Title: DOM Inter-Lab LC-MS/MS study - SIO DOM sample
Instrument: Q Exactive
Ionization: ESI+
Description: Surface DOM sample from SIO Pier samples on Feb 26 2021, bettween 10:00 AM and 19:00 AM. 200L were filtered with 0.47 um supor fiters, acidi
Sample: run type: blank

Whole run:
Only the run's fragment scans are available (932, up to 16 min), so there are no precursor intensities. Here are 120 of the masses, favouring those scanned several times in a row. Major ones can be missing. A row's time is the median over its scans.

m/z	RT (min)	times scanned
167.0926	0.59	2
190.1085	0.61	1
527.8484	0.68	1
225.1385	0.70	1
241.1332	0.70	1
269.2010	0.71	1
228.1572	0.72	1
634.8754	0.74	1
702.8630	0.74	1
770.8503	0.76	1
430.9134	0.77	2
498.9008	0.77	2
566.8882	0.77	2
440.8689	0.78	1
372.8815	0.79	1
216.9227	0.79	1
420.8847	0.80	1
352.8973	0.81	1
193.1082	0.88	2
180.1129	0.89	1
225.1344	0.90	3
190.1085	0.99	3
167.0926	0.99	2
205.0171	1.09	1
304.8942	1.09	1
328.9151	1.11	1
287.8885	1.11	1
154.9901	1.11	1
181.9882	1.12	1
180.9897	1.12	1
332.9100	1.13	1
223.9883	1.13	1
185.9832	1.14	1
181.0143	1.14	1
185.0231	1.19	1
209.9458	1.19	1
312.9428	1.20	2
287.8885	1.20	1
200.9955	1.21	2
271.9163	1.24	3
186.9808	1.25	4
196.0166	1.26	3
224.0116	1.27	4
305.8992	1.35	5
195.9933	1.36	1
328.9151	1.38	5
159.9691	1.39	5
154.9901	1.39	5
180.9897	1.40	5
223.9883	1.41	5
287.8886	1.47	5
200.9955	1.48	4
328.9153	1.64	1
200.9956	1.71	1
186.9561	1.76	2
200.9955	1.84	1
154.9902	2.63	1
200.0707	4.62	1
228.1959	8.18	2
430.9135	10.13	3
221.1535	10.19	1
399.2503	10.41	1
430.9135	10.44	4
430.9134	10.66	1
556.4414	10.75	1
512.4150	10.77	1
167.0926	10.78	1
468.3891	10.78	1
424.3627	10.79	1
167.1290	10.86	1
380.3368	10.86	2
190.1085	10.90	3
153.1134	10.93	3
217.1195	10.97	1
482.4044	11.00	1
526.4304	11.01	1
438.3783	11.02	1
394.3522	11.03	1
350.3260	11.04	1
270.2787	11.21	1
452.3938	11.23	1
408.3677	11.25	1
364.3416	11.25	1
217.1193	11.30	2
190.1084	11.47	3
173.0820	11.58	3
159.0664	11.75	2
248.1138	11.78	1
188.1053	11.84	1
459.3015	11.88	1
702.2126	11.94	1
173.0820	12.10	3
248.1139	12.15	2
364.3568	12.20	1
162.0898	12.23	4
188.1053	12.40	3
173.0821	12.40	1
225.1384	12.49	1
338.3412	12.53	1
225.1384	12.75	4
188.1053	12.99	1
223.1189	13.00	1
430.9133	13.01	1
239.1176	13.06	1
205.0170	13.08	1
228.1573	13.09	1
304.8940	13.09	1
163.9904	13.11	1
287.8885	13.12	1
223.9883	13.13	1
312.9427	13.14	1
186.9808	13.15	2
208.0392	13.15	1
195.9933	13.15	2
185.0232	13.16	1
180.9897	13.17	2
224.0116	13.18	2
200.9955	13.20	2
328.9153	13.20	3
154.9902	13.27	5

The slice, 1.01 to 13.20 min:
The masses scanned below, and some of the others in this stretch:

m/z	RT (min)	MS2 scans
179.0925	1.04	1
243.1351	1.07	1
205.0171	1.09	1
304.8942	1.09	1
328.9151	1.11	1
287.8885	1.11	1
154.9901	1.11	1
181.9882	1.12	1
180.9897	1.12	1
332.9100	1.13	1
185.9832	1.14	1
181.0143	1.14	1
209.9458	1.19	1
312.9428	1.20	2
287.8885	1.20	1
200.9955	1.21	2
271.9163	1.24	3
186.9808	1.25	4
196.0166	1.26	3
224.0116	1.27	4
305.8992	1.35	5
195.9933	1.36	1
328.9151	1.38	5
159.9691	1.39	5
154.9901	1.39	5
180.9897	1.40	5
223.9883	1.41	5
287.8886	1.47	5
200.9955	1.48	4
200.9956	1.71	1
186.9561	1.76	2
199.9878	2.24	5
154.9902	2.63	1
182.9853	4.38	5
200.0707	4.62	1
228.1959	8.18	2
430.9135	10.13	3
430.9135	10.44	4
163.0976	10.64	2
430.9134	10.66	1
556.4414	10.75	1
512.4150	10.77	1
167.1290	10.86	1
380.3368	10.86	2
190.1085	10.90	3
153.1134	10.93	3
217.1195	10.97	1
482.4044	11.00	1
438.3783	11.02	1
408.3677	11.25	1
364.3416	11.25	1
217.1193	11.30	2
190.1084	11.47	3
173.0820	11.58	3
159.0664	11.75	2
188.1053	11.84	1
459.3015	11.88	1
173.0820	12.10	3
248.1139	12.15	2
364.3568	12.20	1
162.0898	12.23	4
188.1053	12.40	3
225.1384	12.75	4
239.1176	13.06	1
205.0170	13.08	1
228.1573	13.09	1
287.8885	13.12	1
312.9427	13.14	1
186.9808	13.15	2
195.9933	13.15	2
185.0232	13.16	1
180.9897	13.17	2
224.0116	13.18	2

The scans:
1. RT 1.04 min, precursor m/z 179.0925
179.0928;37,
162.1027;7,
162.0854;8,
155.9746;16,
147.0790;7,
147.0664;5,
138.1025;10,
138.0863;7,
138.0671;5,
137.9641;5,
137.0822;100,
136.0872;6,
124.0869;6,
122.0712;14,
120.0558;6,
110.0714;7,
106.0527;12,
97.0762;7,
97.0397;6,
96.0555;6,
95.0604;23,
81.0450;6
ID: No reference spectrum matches. Tentative formulas, best first: C8H11N4O+, score 0.79; C7H15O5+, score 0.20. Under C8H11N4O+: assigned ions: 147.0664 C7H7N4+, 138.0671 C6H8N3O+, 137.0822 C6H9N4+, 136.0872 C7H10N3+, 124.0869 C6H10N3+, 122.0712 C6H8N3+, 120.0558 C6H6N3+, 110.0714 C5H8N3+, 97.0762 C5H9N2+, 97.0397 C4H5N2O+, 96.0555 C4H6N3+, 95.0604 C5H7N2+, 81.0450 C4H5N2+. Mass differences fit C2H2O to 137.0822.

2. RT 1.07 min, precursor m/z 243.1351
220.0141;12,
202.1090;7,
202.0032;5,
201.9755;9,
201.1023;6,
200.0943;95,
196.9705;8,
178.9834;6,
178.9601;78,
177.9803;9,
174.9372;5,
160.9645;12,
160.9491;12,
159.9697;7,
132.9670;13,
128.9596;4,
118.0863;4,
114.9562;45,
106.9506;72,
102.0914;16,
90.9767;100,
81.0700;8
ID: Composition C12H15N6+; not identified further. Another ion of the same compound would help confirm this. Much of the strong signal is not assigned to this ion.

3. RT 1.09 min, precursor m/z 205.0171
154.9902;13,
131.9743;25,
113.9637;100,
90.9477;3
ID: Likely inorganic or metal-containing ion.

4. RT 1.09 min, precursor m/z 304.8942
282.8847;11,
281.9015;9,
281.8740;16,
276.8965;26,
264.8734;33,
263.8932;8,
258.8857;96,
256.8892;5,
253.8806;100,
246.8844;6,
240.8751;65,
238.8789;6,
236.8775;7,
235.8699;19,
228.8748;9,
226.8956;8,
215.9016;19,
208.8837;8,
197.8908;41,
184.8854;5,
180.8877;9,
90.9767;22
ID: Likely inorganic or metal-containing ion.

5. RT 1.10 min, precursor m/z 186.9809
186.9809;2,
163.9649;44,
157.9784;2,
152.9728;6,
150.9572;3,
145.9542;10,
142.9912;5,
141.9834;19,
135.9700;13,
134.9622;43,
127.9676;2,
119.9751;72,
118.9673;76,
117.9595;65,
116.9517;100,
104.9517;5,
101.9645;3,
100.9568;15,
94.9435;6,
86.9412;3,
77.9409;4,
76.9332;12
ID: Likely inorganic or metal-containing ion.

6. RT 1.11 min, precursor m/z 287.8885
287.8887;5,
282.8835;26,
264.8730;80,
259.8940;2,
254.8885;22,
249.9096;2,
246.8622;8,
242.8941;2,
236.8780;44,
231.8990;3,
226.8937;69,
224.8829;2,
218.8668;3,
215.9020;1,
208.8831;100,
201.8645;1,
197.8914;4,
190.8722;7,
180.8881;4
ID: Likely inorganic or metal-containing ion.

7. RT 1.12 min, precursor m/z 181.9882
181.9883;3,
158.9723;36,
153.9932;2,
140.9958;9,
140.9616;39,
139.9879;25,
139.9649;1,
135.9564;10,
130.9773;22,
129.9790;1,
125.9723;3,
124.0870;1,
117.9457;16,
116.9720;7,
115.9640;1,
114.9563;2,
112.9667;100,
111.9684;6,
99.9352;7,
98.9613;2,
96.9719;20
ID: Likely inorganic or metal-containing ion.

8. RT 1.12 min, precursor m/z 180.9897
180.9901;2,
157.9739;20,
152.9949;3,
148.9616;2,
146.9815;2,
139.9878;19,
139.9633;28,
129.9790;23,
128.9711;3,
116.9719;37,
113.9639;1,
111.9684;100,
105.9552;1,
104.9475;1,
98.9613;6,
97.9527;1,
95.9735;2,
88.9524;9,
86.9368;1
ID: Likely inorganic or metal-containing ion.

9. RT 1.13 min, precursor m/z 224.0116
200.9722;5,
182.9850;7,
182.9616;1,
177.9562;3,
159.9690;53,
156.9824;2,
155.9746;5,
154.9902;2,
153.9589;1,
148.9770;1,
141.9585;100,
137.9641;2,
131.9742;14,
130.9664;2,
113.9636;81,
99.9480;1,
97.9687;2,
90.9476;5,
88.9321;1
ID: Likely inorganic or metal-containing ion.

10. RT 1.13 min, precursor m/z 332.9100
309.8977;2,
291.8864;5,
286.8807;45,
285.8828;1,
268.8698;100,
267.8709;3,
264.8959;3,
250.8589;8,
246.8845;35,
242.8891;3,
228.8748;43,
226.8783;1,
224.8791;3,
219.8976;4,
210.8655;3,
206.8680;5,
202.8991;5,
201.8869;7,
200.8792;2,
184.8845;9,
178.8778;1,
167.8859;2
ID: Likely inorganic or metal-containing ion.

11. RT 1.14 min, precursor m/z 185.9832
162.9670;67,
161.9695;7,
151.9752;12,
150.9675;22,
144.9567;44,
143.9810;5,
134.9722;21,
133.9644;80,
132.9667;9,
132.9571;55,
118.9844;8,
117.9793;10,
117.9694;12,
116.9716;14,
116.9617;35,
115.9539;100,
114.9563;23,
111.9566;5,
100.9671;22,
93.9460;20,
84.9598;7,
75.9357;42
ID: Likely inorganic or metal-containing ion.

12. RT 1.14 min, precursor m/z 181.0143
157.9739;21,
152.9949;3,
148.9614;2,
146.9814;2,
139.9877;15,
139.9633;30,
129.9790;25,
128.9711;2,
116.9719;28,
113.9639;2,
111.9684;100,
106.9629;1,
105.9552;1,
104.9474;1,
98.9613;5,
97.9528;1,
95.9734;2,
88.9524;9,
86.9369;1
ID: Likely inorganic or metal-containing ion.

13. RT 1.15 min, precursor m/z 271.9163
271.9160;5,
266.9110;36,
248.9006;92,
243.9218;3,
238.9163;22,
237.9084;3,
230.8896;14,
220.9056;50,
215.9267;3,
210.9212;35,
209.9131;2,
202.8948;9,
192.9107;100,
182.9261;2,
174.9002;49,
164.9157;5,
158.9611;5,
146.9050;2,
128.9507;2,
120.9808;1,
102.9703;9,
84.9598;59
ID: Likely inorganic or metal-containing ion.

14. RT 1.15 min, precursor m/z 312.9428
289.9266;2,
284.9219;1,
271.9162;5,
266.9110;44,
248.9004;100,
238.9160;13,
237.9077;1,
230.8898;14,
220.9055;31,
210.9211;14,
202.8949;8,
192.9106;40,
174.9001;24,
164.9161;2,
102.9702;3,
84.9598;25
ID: Likely inorganic or metal-containing ion.

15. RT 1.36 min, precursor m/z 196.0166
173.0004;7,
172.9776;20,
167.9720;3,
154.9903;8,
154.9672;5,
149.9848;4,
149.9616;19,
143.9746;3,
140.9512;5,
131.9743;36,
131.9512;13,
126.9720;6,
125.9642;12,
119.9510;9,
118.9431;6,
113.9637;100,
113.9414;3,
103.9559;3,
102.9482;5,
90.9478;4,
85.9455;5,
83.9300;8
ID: Likely inorganic or metal-containing ion.

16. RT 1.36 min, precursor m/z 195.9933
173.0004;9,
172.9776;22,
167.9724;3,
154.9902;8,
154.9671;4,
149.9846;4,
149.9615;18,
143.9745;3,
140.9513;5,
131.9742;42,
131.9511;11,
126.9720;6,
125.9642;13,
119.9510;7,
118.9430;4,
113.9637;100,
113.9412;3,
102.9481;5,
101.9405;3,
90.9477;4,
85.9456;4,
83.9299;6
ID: Likely inorganic or metal-containing ion.

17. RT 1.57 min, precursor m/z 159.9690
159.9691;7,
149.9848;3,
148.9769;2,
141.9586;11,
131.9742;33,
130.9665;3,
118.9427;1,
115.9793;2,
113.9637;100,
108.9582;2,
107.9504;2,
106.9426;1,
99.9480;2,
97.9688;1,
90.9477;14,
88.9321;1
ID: Likely inorganic or metal-containing ion.

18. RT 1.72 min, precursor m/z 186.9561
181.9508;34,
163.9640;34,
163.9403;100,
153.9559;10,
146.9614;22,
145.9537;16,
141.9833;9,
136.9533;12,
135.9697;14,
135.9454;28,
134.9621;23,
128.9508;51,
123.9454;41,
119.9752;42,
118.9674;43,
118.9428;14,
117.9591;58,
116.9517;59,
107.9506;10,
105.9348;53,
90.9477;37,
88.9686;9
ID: Likely inorganic or metal-containing ion.

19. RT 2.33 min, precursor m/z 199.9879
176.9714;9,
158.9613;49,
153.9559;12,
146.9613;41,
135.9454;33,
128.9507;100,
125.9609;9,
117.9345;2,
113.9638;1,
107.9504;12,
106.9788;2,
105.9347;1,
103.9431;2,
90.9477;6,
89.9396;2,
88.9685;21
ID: Likely inorganic or metal-containing ion.

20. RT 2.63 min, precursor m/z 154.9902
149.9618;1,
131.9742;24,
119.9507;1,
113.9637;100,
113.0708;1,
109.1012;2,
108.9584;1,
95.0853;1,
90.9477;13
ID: Likely inorganic or metal-containing ion.

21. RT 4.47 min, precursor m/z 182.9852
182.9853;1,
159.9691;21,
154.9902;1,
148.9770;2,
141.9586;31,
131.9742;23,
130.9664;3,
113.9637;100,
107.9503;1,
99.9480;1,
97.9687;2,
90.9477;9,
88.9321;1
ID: Likely inorganic or metal-containing ion.

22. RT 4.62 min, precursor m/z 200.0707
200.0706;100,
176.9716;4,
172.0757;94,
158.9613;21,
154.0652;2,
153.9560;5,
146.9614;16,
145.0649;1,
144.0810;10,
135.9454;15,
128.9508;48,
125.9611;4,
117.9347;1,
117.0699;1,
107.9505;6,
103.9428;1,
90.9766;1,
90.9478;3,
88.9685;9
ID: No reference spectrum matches. No formula scored well. Mass differences fit CO to 172.0757. Small ions: 144.0810 C10H10N+.

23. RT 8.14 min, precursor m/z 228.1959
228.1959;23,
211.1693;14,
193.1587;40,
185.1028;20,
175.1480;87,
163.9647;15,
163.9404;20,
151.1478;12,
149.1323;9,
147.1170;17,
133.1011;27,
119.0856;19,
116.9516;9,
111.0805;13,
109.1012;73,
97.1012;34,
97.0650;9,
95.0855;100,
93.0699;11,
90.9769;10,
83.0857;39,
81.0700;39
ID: Composition C13H26NO2+; not identified further.
Fragment ions:
- 228.1959 precursor
- 211.1693 C13H23O2+
- 193.1587 C13H21O+
- 175.1480 C13H19+
- 151.1478 C11H19+
- 149.1323 C11H17+
- 147.1170 C11H15+
- 133.1011 C10H13+
- 119.0856 C9H11+
- 111.0805 C7H11O+
- 109.1012 C8H13+
- 97.1012 C7H13+
- 97.0650 C6H9O+
- 95.0855 C7H11+
- 93.0699 C7H9+
- 83.0857 C6H11+
- 81.0700 C6H9+

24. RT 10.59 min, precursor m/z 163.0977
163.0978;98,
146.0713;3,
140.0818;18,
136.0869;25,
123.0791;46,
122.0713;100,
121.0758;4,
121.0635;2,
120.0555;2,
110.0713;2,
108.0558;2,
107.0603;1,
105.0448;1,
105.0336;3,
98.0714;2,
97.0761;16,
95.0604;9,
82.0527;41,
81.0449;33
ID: Composition C8H11N4+; not identified further.
Fragment ions:
- 163.0978 precursor
- 136.0869 C7H10N3+
- 122.0713 C6H8N3+
- 121.0758 C7H9N2+
- 97.0761 C5H9N2+
- 95.0604 C5H7N2+
- 81.0449 C4H5N2+

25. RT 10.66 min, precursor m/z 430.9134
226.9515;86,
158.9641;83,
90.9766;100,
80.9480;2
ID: Likely salt cluster ion.

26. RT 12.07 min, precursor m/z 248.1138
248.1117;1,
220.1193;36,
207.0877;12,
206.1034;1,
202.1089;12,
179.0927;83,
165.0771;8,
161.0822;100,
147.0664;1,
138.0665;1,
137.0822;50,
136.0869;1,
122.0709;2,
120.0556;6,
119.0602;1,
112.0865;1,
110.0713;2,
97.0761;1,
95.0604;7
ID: Tentative composition C11H14N5O2+.
Fragment ions:
- 248.1117 precursor
- 220.1193 C10H14N5O+
- 207.0877 C9H11N4O2+
- 202.1089 C10H12N5+
- 179.0927 C8H11N4O+
- 165.0771 C7H9N4O+
- 161.0822 C8H9N4+
- 137.0822 C6H9N4+
- 120.0556 C6H6N3+
- 95.0604 C5H7N2+

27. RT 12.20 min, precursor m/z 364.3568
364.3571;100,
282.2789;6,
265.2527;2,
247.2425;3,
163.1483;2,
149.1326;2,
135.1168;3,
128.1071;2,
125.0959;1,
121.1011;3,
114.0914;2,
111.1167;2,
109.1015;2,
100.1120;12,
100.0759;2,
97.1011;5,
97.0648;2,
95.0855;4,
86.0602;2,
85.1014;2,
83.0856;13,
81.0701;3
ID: Likely formula C24H45NO ([M+H]+, ion C24H46NO+).
Fragment ions:
- 364.3571 precursor
- 282.2789 C18H36NO+
- 265.2527 C18H33O+
- 247.2425 C18H31+
- 163.1483 C12H19+
- 149.1326 C11H17+
- 135.1168 C10H15+
- 128.1071 C7H14NO+
- 125.0959 C8H13O+
- 121.1011 C9H13+
- 114.0914 C6H12NO+
- 111.1167 C8H15+
- 109.1015 C8H13+
- 100.1120 C6H14N+
- 100.0759 C5H10NO+
- 97.1011 C7H13+
- 97.0648 C6H9O+
- 95.0855 C7H11+
- 86.0602 C4H8NO+
- 85.1014 C6H13+
- 83.0856 C6H11+
- 81.0701 C6H9+

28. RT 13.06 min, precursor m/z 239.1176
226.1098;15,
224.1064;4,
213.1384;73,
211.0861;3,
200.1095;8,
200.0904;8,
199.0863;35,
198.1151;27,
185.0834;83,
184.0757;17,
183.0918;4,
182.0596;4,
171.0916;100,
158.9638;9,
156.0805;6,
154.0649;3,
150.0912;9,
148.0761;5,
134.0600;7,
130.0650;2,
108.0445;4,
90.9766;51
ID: Likely formula C15H14N2O ([M+H]+, ion C15H15N2O+). A better scan would help confirm this.
Fragment ions:
- 199.0863 C12H11N2O+
- 184.0757 C12H10NO+
- 182.0596 C12H8NO+
- 171.0916 C11H11N2+
- 156.0805 C11H10N+
- 150.0912 C9H12NO+
- 148.0761 C9H10NO+
- 134.0600 C8H8NO+
Ranked candidates for C15H14N2O [M+H]+:
- 8% 1-methyl-3-(pyridin-4-ylmethyl)-3H-indol-2-one, CN1C(=O)C(Cc2ccncc2)c2ccccc21
- 3% 1-methyl-3-(pyridin-3-ylmethyl)-3H-indol-2-one, CN1C(=O)C(Cc2cccnc2)c2ccccc21
- 89% none of these

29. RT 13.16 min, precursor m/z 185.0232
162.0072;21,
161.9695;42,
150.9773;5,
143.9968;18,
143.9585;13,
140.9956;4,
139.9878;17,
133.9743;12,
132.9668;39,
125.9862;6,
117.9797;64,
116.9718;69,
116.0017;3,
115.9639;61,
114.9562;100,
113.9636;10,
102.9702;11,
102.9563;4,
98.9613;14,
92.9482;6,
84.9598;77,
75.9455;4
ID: Likely inorganic or metal-containing ion.

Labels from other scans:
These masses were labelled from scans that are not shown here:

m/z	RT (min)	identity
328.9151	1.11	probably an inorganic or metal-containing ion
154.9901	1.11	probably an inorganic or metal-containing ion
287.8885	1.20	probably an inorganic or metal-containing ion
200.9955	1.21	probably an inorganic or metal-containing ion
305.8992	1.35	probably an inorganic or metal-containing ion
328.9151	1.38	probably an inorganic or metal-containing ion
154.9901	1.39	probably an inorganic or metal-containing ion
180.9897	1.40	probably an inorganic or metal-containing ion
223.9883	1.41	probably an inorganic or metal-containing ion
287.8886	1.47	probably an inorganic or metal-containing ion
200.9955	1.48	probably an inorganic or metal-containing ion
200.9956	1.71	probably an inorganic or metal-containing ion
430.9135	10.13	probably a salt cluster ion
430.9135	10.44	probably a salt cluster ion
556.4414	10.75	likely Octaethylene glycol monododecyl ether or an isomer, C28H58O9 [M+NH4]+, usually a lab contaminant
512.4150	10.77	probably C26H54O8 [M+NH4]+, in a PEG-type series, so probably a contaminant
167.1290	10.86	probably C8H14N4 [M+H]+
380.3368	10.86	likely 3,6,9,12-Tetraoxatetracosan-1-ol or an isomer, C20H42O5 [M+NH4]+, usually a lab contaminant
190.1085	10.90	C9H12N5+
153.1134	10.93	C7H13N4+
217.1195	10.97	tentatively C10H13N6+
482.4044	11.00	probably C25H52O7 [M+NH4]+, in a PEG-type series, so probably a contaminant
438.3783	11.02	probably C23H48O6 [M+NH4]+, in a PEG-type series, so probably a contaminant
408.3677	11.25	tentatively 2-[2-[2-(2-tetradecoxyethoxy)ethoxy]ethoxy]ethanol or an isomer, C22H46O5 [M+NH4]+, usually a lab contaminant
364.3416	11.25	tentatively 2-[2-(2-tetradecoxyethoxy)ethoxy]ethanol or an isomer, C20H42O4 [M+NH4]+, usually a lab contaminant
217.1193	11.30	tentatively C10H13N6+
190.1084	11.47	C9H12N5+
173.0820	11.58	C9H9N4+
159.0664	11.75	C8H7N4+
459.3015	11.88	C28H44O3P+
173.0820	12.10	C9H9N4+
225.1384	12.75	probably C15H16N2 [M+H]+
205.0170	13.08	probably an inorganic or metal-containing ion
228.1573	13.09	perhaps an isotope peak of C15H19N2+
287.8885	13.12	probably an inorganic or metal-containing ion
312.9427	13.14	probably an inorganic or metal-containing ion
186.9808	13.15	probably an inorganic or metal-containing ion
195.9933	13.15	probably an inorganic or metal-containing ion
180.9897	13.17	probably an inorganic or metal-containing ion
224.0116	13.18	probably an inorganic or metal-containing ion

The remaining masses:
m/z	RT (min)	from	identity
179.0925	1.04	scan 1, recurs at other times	unknown (perhaps background, or a peak's tail)
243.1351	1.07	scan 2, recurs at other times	probably C12H15N6+ (the spectrum may be mixed) (perhaps background, or a peak's tail)
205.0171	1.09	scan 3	probably an inorganic or metal-containing ion
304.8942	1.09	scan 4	probably an inorganic or metal-containing ion
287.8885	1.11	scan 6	probably an inorganic or metal-containing ion
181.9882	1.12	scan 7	probably an inorganic or metal-containing ion
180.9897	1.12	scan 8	probably an inorganic or metal-containing ion
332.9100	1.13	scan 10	probably an inorganic or metal-containing ion
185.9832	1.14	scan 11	probably an inorganic or metal-containing ion
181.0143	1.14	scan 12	probably an inorganic or metal-containing ion
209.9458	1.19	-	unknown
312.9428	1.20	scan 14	probably an inorganic or metal-containing ion
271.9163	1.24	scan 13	probably an inorganic or metal-containing ion
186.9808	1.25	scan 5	probably an inorganic or metal-containing ion
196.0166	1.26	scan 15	probably an inorganic or metal-containing ion
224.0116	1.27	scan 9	probably an inorganic or metal-containing ion
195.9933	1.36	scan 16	probably an inorganic or metal-containing ion
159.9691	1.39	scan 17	probably an inorganic or metal-containing ion
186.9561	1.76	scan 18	probably an inorganic or metal-containing ion
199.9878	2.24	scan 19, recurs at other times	probably an inorganic or metal-containing ion (perhaps background, or a peak's tail)
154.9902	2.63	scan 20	probably an inorganic or metal-containing ion
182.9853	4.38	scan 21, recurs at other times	probably an inorganic or metal-containing ion (perhaps background, or a peak's tail)
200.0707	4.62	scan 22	unknown
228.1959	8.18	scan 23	C13H26NO2+
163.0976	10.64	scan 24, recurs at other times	C8H11N4+ (perhaps background, or a peak's tail)
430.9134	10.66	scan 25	probably a salt cluster ion
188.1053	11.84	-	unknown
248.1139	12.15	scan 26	tentatively C11H14N5O2+
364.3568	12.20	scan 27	probably C24H45NO [M+H]+
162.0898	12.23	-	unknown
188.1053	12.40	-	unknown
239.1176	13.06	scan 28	probably C15H14N2O [M+H]+
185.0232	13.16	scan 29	probably an inorganic or metal-containing ion